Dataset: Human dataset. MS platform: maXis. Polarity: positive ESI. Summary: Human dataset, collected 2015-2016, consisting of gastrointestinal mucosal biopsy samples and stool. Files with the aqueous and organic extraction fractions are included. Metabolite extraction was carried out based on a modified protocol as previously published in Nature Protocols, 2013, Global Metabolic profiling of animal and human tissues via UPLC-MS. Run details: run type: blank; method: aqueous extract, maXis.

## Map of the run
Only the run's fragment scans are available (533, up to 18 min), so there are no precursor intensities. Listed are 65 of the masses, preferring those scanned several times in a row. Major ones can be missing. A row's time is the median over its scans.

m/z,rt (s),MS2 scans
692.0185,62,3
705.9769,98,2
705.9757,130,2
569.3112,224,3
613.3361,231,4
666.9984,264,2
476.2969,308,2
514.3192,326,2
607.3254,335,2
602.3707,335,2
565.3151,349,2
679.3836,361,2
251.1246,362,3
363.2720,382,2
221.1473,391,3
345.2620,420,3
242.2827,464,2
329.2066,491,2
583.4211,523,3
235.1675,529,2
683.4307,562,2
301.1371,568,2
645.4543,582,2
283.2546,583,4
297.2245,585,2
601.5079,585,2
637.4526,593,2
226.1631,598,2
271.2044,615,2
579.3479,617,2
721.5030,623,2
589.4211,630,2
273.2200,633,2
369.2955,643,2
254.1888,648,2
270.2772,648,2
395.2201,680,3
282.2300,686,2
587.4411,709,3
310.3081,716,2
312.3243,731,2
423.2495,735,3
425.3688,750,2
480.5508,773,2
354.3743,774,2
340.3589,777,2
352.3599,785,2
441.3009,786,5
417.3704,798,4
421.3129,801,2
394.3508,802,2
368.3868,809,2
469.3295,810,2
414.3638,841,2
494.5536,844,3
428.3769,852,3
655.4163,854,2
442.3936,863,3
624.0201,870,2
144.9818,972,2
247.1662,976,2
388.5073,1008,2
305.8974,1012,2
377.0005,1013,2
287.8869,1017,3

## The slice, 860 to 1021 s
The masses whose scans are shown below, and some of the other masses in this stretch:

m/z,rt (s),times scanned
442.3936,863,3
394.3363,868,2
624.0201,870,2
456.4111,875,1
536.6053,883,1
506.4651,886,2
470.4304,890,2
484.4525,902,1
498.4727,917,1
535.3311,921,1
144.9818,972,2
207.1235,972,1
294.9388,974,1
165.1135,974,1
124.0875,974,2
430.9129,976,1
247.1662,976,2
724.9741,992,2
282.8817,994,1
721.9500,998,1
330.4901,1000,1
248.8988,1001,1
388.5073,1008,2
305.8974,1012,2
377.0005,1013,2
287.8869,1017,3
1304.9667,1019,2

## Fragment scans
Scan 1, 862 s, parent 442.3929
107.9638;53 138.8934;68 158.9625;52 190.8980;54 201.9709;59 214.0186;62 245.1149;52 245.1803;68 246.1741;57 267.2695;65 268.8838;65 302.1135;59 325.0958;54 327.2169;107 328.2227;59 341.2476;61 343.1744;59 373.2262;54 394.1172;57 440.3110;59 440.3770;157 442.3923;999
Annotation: No annotation.

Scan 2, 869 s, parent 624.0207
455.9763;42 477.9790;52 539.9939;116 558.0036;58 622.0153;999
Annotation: Reads as inorganic or metal-containing ion.

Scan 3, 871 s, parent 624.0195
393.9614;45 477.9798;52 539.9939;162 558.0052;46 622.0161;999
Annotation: Reads as inorganic or metal-containing ion.

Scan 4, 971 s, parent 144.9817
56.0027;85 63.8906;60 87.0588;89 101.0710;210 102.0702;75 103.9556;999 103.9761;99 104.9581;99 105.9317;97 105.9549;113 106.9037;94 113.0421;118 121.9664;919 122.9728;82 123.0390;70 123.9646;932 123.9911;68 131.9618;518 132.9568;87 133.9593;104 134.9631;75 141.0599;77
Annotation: Reads as inorganic or metal-containing ion.

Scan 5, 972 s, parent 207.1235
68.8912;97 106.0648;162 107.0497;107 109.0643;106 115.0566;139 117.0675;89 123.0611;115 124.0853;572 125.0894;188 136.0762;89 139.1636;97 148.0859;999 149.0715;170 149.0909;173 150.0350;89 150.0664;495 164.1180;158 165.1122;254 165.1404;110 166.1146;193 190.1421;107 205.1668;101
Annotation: Likely formula C10H14N4O ([M+H]+, ion C10H15N4O+). This scan alone may not settle the call.
Peaks: m/z 106.0648 C7H8N+; m/z 107.0497 C7H7O+; m/z 109.0643 C7H9O+ (C3H6N4 lost); m/z 124.0853 C6H10N3+ (C4H5NO lost); m/z 136.0762 C8H10NO+ (C2H5N3 lost); m/z 148.0859 C8H10N3+ (C2H5NO lost); m/z 149.0715 C8H9N2O+ (C2H6N2 lost); m/z 150.0664 C7H8N3O+ (C3H7N lost); m/z 164.1180 C9H14N3+ (HNCO lost); m/z 165.1122 C8H13N4+ (C2H2O lost)

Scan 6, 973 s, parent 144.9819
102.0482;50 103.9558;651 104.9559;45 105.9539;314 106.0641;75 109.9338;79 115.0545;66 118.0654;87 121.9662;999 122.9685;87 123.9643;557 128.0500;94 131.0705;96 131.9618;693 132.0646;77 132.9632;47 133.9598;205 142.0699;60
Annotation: Reads as inorganic or metal-containing ion.

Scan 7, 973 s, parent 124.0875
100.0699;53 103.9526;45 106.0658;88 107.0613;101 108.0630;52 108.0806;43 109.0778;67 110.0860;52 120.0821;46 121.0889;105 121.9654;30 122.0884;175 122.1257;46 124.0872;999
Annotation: Ion formula probably C6H10N3+. This scan alone may not settle the call.

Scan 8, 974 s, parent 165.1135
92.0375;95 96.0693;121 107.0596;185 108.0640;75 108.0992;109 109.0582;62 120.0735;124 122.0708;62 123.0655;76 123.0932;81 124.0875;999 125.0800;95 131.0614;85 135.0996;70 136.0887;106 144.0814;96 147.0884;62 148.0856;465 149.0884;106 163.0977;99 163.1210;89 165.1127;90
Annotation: Ion formula C8H13N4+; adduct and structure open.
Peaks: m/z 107.0596 C6H7N2+ (C2H6N2 lost); m/z 122.0708 C6H8N3+ (C2H5N lost); m/z 123.0655 C5H7N4+ (C3H6 lost); m/z 124.0875 C6H10N3+ (C2H3N lost); m/z 148.0856 C8H10N3+ (NH3 lost); m/z 165.1127 C8H13N4+ precursor

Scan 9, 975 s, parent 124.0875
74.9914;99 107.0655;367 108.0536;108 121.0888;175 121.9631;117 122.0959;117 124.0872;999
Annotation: Ion formula C6H10N3+; adduct and structure open. This scan alone may not settle the call.

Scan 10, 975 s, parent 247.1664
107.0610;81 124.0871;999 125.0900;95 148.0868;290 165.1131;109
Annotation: Ion formula probably C12H19N6+.
Peaks: m/z 107.0610 C6H7N2+; m/z 124.0871 C6H10N3+; m/z 148.0868 C8H10N3+ (C4H9N3 lost); m/z 165.1131 C8H13N4+ (C4H6N2 lost)

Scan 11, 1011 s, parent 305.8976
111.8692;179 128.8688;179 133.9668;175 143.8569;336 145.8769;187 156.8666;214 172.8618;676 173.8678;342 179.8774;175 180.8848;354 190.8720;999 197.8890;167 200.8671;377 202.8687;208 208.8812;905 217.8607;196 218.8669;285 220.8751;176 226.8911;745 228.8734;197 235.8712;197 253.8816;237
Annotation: Reads as inorganic or metal-containing ion. This scan alone may not settle the call.

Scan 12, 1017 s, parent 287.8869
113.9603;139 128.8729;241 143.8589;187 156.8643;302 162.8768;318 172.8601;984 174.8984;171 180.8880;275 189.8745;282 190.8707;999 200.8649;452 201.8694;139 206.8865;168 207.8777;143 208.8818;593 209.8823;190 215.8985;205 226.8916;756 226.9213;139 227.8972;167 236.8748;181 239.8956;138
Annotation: Reads as inorganic or metal-containing ion. This scan alone may not settle the call.

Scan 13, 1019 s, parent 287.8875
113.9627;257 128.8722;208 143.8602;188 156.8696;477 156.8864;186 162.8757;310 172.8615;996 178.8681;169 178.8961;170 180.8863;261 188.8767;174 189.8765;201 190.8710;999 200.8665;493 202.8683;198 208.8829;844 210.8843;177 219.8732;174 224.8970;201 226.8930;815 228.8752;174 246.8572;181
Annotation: Reads as inorganic or metal-containing ion.

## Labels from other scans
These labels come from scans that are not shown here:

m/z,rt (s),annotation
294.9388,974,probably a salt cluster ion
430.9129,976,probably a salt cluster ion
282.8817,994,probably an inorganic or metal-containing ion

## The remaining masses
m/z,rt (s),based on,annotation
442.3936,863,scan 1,unknown
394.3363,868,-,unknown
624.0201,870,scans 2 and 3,probably an inorganic or metal-containing ion
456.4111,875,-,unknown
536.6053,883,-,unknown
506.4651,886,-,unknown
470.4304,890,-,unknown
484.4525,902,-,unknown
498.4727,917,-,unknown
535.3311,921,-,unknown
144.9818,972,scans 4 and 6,probably an inorganic or metal-containing ion
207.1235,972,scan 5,probably C10H14N4O [M+H]+
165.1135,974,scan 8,C8H13N4+
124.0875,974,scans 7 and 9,tentatively C6H10N3+
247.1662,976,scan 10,tentatively C12H19N6+
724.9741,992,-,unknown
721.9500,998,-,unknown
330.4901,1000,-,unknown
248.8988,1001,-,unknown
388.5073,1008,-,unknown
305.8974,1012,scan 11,probably an inorganic or metal-containing ion
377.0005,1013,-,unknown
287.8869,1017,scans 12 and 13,probably an inorganic or metal-containing ion
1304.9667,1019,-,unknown